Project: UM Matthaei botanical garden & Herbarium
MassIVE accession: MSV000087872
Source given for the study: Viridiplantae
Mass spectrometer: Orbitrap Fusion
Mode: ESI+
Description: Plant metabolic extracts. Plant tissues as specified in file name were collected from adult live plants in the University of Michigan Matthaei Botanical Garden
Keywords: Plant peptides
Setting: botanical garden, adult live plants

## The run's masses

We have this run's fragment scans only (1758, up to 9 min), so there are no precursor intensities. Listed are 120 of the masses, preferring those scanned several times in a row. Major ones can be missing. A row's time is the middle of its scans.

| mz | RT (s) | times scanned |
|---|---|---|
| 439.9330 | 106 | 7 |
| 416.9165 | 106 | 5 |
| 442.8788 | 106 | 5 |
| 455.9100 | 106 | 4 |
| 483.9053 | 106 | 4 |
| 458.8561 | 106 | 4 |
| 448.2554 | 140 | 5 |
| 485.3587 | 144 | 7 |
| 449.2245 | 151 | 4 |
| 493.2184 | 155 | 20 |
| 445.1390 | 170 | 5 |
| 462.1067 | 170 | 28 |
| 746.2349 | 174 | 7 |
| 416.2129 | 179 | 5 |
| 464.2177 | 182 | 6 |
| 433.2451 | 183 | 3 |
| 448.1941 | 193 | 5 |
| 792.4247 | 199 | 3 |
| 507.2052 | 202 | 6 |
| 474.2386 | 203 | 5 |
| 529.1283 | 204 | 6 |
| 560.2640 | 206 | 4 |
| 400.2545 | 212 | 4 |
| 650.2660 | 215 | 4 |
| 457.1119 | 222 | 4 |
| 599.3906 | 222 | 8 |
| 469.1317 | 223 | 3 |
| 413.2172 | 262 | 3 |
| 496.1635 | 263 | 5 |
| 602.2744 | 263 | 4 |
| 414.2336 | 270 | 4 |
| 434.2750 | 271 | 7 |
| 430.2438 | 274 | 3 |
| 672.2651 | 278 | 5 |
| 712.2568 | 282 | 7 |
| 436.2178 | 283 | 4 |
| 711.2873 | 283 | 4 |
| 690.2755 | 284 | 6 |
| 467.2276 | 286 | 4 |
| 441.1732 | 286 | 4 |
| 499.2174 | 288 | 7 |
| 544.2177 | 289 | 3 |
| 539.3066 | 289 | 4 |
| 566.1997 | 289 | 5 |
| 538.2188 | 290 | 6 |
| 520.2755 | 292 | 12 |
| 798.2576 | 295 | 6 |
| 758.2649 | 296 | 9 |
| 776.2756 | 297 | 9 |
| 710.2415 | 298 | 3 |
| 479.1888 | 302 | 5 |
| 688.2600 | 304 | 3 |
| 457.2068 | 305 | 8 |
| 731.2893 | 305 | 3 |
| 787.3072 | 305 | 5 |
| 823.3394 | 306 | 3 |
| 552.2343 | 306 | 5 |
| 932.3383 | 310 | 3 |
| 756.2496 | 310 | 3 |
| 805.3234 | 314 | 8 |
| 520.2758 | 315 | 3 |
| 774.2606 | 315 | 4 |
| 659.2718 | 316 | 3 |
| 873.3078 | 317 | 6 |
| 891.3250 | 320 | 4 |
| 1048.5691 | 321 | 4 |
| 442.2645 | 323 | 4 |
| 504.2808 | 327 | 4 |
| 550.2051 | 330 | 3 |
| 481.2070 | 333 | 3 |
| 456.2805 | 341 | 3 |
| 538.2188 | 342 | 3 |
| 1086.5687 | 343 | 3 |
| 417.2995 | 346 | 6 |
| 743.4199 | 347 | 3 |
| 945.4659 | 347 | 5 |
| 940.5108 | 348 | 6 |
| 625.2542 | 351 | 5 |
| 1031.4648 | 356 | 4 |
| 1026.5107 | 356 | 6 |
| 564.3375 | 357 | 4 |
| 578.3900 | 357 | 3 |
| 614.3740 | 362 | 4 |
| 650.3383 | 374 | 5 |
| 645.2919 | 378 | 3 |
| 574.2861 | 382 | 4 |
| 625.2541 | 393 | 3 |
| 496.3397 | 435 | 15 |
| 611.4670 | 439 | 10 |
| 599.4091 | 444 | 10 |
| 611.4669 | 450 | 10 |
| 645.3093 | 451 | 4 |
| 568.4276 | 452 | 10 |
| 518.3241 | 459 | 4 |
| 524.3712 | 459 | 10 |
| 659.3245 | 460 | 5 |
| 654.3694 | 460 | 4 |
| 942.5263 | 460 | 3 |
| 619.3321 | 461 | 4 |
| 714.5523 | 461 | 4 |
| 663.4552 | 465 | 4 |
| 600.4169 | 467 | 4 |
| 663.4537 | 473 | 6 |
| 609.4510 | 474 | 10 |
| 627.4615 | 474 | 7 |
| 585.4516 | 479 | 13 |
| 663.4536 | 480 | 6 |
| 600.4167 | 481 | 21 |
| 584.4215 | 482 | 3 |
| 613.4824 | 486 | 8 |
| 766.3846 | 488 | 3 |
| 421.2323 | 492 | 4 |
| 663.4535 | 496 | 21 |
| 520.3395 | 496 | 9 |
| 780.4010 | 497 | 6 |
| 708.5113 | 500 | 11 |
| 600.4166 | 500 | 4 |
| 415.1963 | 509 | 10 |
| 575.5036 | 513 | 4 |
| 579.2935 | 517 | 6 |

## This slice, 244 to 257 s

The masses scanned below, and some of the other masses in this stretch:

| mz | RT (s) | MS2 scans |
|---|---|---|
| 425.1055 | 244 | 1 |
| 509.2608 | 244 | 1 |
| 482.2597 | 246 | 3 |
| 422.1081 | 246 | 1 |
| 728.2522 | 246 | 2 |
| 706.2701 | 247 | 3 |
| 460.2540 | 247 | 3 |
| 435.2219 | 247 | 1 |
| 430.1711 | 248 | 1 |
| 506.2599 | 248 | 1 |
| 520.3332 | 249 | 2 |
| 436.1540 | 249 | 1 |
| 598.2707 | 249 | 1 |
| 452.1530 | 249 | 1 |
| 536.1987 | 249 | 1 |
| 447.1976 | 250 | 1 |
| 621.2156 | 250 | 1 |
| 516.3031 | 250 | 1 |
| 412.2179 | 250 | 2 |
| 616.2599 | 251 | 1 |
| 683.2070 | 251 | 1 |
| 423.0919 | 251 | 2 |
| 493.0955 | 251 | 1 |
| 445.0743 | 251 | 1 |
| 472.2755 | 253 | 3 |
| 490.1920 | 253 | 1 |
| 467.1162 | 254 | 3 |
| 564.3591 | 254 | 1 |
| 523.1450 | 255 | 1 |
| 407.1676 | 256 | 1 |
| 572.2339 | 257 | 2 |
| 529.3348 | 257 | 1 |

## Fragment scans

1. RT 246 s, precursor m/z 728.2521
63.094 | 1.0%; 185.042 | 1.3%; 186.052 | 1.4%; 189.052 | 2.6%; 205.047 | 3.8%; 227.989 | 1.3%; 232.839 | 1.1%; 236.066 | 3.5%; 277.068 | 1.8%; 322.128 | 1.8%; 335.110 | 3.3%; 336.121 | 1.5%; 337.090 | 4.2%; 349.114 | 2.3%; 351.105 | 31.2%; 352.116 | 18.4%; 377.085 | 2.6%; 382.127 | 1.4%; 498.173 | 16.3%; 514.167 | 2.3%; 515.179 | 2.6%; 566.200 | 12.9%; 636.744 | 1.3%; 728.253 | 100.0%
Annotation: Tentative composition C34H43NNaO15+. Another ion of the same compound would help confirm this. Estimated probability 0.79.
Peak assignments:
- 728.253 C34H43NNaO15+ (precursor)
- 566.200 C28H33NNaO10+
- 498.173 C24H29NNaO9+
- 382.127 C19H21NNaO6+
- 377.085 C16H18NaO9+
- 352.116 C18H19NNaO5+
- 349.114 C14H21O10+
- 337.090 C14H18NaO8+
- 336.121 C18H19NNaO4+
- 335.110 C15H20NaO7+
- 322.128 C16H20NO6+
- 277.068 C12H14NaO6+
- 236.066 C10H13NaO5+•
- 205.047 C9H10NaO4+
- 189.052 C9H10NaO3+
- 185.042 C6H10NaO5+

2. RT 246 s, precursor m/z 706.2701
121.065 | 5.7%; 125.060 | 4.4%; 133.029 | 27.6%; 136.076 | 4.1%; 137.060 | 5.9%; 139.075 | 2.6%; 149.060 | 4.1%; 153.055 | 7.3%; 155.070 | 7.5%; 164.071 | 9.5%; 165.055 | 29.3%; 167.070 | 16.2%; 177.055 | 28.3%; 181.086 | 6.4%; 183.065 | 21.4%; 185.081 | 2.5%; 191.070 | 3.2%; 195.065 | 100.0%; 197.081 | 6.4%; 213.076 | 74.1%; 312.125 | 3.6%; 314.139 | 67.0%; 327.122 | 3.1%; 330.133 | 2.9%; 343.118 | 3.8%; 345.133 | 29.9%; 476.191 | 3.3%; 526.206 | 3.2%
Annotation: Tentative composition C34H44NO15+. Estimated probability 0.81.
Peak assignments:
- 345.133 C19H21O6+
- 314.139 C18H20NO4+
- 213.076 C10H13O5+
- 197.081 C10H13O4+
- 195.065 C10H11O4+
- 183.065 C9H11O4+
- 181.086 C10H13O3+
- 177.055 C10H9O3+
- 167.070 C9H11O3+
- 165.055 C9H9O3+
- 164.071 C9H10NO2+
- 155.070 C8H11O3+
- 153.055 C8H9O3+
- 149.060 C9H9O2+
- 137.060 C8H9O2+
- 136.076 C8H10NO+
- 133.029 C8H5O2+
- 125.060 C7H9O2+
- 121.065 C8H9O+

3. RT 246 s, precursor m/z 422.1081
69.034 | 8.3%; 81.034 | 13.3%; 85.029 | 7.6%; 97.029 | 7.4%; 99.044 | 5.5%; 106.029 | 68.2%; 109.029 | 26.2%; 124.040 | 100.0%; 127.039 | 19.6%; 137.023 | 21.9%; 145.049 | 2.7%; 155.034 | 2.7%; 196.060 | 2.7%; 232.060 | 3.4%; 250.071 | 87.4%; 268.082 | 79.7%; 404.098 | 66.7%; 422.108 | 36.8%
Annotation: The ion is C19H20NO10+. Estimated probability 1.00.
Peak assignments:
- 422.108 C19H20NO10+ (precursor)
- 404.098 C19H18NO9+ (H2O lost)
- 268.082 C12H14NO6+
- 250.071 C12H12NO5+
- 137.023 C7H5O3+
- 127.039 C6H7O3+
- 124.040 C6H6NO2+
- 109.029 C6H5O2+
- 106.029 C6H4NO+
- 99.044 C5H7O2+
- 97.029 C5H5O2+
- 85.029 C4H5O2+
- 81.034 C5H5O+
- 69.034 C4H5O+

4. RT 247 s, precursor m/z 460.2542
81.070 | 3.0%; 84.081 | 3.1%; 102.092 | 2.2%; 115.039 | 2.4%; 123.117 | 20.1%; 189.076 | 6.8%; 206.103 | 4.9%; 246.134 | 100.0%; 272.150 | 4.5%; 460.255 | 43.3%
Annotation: Likely formula C22H37NO9 ([M+H]+, ion C22H38NO9+). Estimated probability 0.85.
Peak assignments:
- 460.255 C22H38NO9+ (precursor)
- 272.150 C13H22NO5+
- 246.134 C11H20NO5+
- 206.103 C8H16NO5+
- 189.076 C8H13O5+
- 123.117 C9H15+
Chance of each structure for C22H37NO9 [M+H]+:
- COC(=O)CCC(=O)OC1CC(C)(C)N(CCOC(=O)CCC(=O)OCCO)C(C)(C)C1 (in silico): 0.20
- other: 0.80

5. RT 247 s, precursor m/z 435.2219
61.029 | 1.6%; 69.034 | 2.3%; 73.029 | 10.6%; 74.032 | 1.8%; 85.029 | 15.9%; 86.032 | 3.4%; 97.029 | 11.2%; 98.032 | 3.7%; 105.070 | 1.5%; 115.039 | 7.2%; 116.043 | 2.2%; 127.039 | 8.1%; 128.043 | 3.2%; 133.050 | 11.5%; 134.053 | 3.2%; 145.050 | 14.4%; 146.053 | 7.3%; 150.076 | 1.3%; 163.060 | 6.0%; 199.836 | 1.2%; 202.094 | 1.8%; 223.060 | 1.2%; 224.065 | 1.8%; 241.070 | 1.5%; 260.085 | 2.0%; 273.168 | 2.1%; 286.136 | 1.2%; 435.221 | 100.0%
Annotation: By mass alone: 163.060 C6H11O5+, 150.076 C5H12NO4+, 145.050 C6H9O4+, 133.050 C5H9O4+, 127.039 C6H7O3+, 115.039 C5H7O3+, 105.070 C8H9+, 97.029 C5H5O2+, 85.029 C4H5O2+. Possible markers: 163.060 (hexose oxonium).

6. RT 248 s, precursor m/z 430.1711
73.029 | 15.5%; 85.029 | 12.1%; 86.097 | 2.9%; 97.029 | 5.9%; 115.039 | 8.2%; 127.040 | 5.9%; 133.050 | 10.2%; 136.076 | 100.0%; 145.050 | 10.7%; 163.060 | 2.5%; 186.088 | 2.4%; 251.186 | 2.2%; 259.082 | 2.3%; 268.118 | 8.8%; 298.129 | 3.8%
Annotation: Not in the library, but it fragments like Glucopyranoside, 1H-indol-3-yl 6-O-[(2R,3R,4R)-tetrahydro-3,4-dihydroxy-4-(hydroxymethyl)-2-furanyl]- (OCC1(O)COC(OCC2OC(Oc3c[nH]c4ccccc34)C(O)C(O)C2O)C1O) offset by +2.0157 = +H2. (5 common, 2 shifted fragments) That gives C19H27NO10 ([M+H]+). Treat the relationship as a lead only.
Peak assignments:
- 298.129 C14H20NO6+
- 268.118 C13H18NO5+
- 136.076 C8H10NO+
- 133.050 C5H9O4+
- 127.040 C6H7O3+
- 115.039 C5H7O3+
- 97.029 C5H5O2+
- 85.029 C4H5O2+

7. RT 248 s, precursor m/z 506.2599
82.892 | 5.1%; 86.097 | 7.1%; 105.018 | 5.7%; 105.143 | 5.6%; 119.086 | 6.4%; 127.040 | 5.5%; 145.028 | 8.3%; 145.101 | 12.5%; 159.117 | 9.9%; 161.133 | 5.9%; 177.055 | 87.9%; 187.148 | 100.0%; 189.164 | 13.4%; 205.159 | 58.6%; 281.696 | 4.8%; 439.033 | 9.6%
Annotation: Likely formula C23H36O11 ([M+NH4]+, ion C23H40NO11+). Estimated probability 0.96.
Peak assignments:
- 205.159 C14H21O+
- 189.164 C14H21+
- 187.148 C14H19+
- 177.055 C10H9O3+
- 161.133 C12H17+
- 159.117 C12H15+
- 145.101 C11H13+
- 145.028 C9H5O2+
- 127.040 C6H7O3+
- 119.086 C9H11+
- 105.018 C3H5O4+

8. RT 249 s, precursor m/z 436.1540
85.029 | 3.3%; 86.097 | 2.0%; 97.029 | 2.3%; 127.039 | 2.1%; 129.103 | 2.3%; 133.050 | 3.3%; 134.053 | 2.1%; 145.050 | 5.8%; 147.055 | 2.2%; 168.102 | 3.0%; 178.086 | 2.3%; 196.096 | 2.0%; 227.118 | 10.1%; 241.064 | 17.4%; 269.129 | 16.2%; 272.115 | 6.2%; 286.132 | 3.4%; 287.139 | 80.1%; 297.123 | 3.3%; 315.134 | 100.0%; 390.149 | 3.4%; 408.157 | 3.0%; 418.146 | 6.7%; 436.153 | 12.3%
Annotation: Tentative composition C20H26N3O6S+. Estimated probability 0.66.
Peak assignments:
- 436.153 C20H26N3O6S+ (precursor)
- 315.134 C17H19N2O4+
- 287.139 C16H19N2O3+
- 269.129 C16H17N2O2+
- 241.064 C10H13N2O3S+
- 227.118 C14H15N2O+
- 145.050 C6H9O4+

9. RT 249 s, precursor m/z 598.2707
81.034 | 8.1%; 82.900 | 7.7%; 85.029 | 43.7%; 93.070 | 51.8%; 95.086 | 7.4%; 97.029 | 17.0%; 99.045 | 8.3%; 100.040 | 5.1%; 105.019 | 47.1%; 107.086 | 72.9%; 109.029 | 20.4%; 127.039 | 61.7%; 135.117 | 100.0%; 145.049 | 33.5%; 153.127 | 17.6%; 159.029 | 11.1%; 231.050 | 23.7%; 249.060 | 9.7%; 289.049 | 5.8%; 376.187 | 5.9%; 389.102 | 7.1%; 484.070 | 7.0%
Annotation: Likely formula C25H40O15 ([M+NH4]+, ion C25H44NO15+). Estimated probability 0.99.
Peak assignments:
- 249.060 C9H13O8+
- 231.050 C9H11O7+
- 159.029 C6H7O5+
- 153.127 C10H17O+
- 145.049 C6H9O4+
- 135.117 C10H15+
- 127.039 C6H7O3+
- 109.029 C6H5O2+
- 107.086 C8H11+
- 105.019 C3H5O4+
- 99.045 C5H7O2+
- 97.029 C5H5O2+
- 95.086 C7H11+
- 93.070 C7H9+
- 85.029 C4H5O2+
- 81.034 C5H5O+

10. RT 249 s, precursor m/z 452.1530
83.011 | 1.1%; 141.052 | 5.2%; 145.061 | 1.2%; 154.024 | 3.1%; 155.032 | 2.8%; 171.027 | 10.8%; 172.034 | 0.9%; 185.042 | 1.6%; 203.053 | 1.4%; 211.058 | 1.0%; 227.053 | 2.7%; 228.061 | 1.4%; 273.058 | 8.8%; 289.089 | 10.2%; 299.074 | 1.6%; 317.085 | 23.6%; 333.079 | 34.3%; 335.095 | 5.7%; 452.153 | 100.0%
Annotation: Comes out with scan 6, and the two masses fit one molecule, C19H27NO10, as [M+H]+ there and [M+Na]+ here. So this ion is probably C19H27NNaO10+.
Peak assignments:
- 452.153 C19H27NNaO10+ (precursor)
- 335.095 C11H20NaO10+
- 333.079 C11H18NaO10+
- 317.085 C11H18NaO9+
- 299.074 C11H16NaO8+
- 289.089 C10H18NaO8+
- 273.058 C9H14NaO8+
- 227.053 C8H12NaO6+
- 203.053 C6H12NaO6+
- 185.042 C6H10NaO5+
- 171.027 C5H8NaO5+
- 155.032 C5H8NaO4+
- 141.052 C5H10NaO3+

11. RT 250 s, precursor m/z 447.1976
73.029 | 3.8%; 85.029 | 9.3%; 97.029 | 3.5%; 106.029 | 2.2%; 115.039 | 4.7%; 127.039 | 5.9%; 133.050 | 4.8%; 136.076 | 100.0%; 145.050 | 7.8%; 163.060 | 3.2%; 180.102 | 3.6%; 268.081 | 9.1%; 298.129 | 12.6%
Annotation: Comes out with scan 6, and the two masses fit one molecule, C19H27NO10, as [M+H]+ there and [M+NH4]+ here. That would make the ion C19H31N2O10+.
Peak assignments:
- 298.129 C14H20NO6+
- 268.081 C12H14NO6+
- 145.050 C6H9O4+
- 136.076 C8H10NO+
- 133.050 C5H9O4+
- 127.039 C6H7O3+
- 115.039 C5H7O3+
- 85.029 C4H5O2+

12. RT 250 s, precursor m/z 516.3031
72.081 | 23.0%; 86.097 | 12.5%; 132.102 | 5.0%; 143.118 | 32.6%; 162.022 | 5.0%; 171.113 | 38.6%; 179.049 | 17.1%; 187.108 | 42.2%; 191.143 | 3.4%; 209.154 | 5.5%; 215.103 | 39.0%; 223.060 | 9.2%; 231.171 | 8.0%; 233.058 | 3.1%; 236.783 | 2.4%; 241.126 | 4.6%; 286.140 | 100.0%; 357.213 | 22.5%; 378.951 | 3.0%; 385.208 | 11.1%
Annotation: By mass alone: 171.113 C8H15N2O2+, 143.118 C7H15N2O+, 132.102 C6H14NO2+.

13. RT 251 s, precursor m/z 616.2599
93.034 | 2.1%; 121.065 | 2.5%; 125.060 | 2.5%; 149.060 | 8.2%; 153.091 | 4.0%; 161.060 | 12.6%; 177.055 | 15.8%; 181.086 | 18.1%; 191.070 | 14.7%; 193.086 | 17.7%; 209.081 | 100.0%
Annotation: Tentatively COc1cc(C=CCO)cc(OC)c1OC(CO)C(O)c1cc(OC)c(OC2OC(CO)C(O)C(O)C2O)c(OC)c1 or a related isomer (C28H38O14, [M+NH4]+). Estimated probability 0.52. Likely class: Lignan glycosides.
Peak assignments:
- 209.081 C11H13O4+
- 193.086 C11H13O3+
- 191.070 C11H11O3+
- 181.086 C10H13O3+
- 177.055 C10H9O3+
- 161.060 C10H9O2+
- 153.091 C9H13O2+
- 149.060 C9H9O2+
Chance of each structure for C28H38O14 [M+NH4]+:
- COc1cc(C=CCO)cc(OC)c1OC(CO)C(O)c1cc(OC)c(OC2OC(CO)C(O)C(O)C2O)c(OC)c1: 0.11
- COc1cc(C(O)C(COC2OC(CO)C(O)C(O)C2O)Oc2c(OC)cc(C=CCO)cc2OC)cc(OC)c1O: 0.09
- COc1cc(C(O)C(CO)Oc2c(OC)cc(C=CCOC3OC(CO)C(O)C(O)C3O)cc2OC)cc(OC)c1O: 0.04
- COc1cc(C(O)C(COC2C(O)OC(CO)C(O)C2O)Oc2c(OC)cc(C=CCO)cc2OC)cc(OC)c1O: 0.03
- other: 0.73

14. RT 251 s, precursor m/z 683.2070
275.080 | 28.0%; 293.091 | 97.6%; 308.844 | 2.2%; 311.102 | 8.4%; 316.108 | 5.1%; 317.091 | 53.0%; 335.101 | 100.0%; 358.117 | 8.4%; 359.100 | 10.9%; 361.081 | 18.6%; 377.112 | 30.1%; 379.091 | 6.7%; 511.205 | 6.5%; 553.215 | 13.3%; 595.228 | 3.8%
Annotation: Tentative composition C29H38NaO17+. The selected precursor is its M+2 isotope peak.

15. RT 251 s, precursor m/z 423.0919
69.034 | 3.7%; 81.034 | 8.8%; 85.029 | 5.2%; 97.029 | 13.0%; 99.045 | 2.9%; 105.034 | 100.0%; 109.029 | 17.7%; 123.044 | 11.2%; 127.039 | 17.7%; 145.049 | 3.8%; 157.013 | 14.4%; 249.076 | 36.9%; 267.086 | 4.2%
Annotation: Likely formula C19H18O11 ([M+H]+, ion C19H19O11+). Estimated probability 0.98. Likely class: Organooxygen compounds.
Peak assignments:
- 249.076 C13H13O5+
- 157.013 C6H5O5+
- 127.039 C6H7O3+
- 123.044 C7H7O2+
- 109.029 C6H5O2+
- 105.034 C7H5O+
- 97.029 C5H5O2+
- 85.029 C4H5O2+
- 81.034 C5H5O+
Chance of each structure for C19H18O11 [M+H]+:
- O=C(OCC1OC(Oc2c(C(=O)O)occc2=O)C(O)C(O)C1O)c1ccccc1 (in silico): 0.20
- other: 0.80

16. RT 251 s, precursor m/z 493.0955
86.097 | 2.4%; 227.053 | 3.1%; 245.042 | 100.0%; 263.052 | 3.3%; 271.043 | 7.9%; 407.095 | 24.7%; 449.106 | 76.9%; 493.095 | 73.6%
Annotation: Likely formula C20H22O13 ([M+Na]+, ion C20H22NaO13+). Estimated probability 0.92.
Peak assignments:
- 493.095 C20H22NaO13+ (precursor)
- 449.106 C19H22NaO11+ (CO2 lost)
- 407.095 C17H20NaO10+ (C3H2O3 lost)
- 271.043 C9H12NaO8+
- 245.042 C11H10NaO5+

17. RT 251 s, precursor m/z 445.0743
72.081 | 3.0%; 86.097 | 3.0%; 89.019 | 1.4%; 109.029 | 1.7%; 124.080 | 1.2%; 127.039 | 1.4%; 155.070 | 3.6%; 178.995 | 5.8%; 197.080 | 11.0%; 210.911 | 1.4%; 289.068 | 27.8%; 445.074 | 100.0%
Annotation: Appears at about the same time as scan 15, and the two masses fit one molecule, C19H18O11, as [M+H]+ there and [M+Na]+ here. Without that clue: By mass alone: 155.070 C8H11O3+, 127.039 C6H7O3+, 109.029 C6H5O2+.

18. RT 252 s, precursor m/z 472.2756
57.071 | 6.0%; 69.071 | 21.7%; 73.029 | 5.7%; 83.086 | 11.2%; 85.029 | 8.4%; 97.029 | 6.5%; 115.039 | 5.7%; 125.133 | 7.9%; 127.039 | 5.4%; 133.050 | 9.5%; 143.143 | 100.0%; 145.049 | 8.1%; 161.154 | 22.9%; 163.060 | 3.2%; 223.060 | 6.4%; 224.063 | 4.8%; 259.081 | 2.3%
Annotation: Likely formula C20H38O11 ([M+NH4]+, ion C20H42NO11+). Estimated probability 0.99.
Peak assignments:
- 223.060 C11H11O5+
- 161.154 C9H21O2+
- 145.049 C6H9O4+
- 143.143 C9H19O+
- 133.050 C5H9O4+
- 127.039 C6H7O3+
- 125.133 C9H17+
- 115.039 C5H7O3+
- 97.029 C5H5O2+
- 85.029 C4H5O2+
- 83.086 C6H11+
- 73.029 C3H5O2+
- 69.071 C5H9+
- 57.071 C4H9+

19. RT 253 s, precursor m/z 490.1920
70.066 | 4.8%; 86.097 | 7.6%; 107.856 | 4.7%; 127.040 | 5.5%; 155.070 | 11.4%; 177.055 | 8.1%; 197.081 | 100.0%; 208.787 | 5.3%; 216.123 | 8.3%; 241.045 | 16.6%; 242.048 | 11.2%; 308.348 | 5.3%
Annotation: Tentative composition C21H32NO12+. Estimated probability 0.78.
Peak assignments:
- 216.123 C10H18NO4+
- 197.081 C10H13O4+
- 177.055 C10H9O3+
- 155.070 C8H11O3+
- 127.040 C6H7O3+
- 86.097 C5H12N+
- 70.066 C4H8N+

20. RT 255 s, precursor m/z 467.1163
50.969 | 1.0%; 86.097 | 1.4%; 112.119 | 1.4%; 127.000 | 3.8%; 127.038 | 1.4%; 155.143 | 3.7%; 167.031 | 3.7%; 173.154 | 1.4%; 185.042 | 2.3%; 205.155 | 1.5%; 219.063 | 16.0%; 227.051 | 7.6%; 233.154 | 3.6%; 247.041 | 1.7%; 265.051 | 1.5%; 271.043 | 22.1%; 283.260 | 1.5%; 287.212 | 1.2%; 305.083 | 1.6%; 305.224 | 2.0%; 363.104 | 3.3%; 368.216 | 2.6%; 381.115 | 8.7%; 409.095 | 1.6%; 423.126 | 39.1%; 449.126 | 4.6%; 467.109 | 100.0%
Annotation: Losses from the precursor: CO2 to 423.126, C3H2O3 to 381.115. By mass alone: 155.143 C10H19O+.

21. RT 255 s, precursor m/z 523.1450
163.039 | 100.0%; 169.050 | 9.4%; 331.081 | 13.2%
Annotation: Tentative composition C24H27O13+. Estimated probability 0.57.
Peak assignments:
- 331.081 C17H15O7+
- 169.050 C8H9O4+
- 163.039 C9H7O3+

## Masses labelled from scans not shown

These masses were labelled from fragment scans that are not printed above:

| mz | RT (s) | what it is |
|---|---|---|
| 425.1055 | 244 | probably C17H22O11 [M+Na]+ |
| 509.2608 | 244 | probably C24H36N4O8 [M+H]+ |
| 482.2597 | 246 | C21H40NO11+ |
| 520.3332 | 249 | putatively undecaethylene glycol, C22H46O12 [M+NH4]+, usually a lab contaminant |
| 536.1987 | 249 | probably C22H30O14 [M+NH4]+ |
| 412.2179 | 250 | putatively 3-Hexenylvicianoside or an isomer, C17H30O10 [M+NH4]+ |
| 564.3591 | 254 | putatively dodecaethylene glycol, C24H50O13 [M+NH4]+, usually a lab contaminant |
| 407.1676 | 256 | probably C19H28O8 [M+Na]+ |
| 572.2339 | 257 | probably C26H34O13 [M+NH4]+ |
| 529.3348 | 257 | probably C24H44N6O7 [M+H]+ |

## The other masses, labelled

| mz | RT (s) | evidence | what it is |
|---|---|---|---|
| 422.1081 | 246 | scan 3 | C19H20NO10+ |
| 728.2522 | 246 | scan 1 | tentatively C34H43NNaO15+ |
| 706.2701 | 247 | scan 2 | tentatively C34H44NO15+ |
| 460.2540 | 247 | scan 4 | probably C22H37NO9 [M+H]+ |
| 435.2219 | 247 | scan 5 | unlabelled |
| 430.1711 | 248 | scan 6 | probably C19H27NO10 [M+H]+ |
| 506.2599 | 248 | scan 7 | probably C23H36O11 [M+NH4]+ |
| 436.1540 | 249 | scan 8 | tentatively C20H26N3O6S+ |
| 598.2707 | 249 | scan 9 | probably C25H40O15 [M+NH4]+ |
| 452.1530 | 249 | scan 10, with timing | probably [M+Na]+ of the molecule that gives 430.1711 (C19H27NO10) |
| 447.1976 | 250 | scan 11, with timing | probably [M+NH4]+ of the molecule that gives 430.1711 (C19H27NO10) |
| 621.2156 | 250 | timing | probably [M+Na]+ of the molecule that gives 616.2599 (C28H38O14) |
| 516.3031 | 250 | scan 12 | unlabelled |
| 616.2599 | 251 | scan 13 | tentatively COc1cc(C=CCO)cc(OC)c1OC(CO)C(O)c1cc(OC)c(OC2OC(CO)C(O)C(O)C2O)c(OC)c1 or an isomer, C28H38O14 [M+NH4]+ |
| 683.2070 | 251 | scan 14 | perhaps an isotope peak of C29H38NaO17+ |
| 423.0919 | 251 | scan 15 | probably C19H18O11 [M+H]+ |
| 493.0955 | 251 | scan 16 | probably C20H22O13 [M+Na]+ |
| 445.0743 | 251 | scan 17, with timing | probably [M+Na]+ of the molecule that gives 423.0919 (C19H18O11) |
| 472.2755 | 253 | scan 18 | probably C20H38O11 [M+NH4]+ |
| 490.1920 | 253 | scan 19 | tentatively C21H32NO12+ |
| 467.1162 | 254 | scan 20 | unlabelled |
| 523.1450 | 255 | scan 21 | tentatively C24H27O13+ |

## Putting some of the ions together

- At 248 s, 3 masses probably come from one molecule, C19H27NO10: 430.1711 [M+H]+, 452.1530 [M+Na]+ and 447.1976 [M+NH4]+.
- At 251 s, 2 masses probably come from one molecule, tentatively COc1cc(C=CCO)cc(OC)c1OC(CO)C(O)c1cc(OC)c(OC2OC(CO)C(O)C(O)C2O)c(OC)c1 or an isomer (C28H38O14): 616.2599 [M+NH4]+ and 621.2156 [M+Na]+.
- At 251 s, 2 masses probably come from one molecule, C19H18O11: 423.0919 [M+H]+ and 445.0743 [M+Na]+.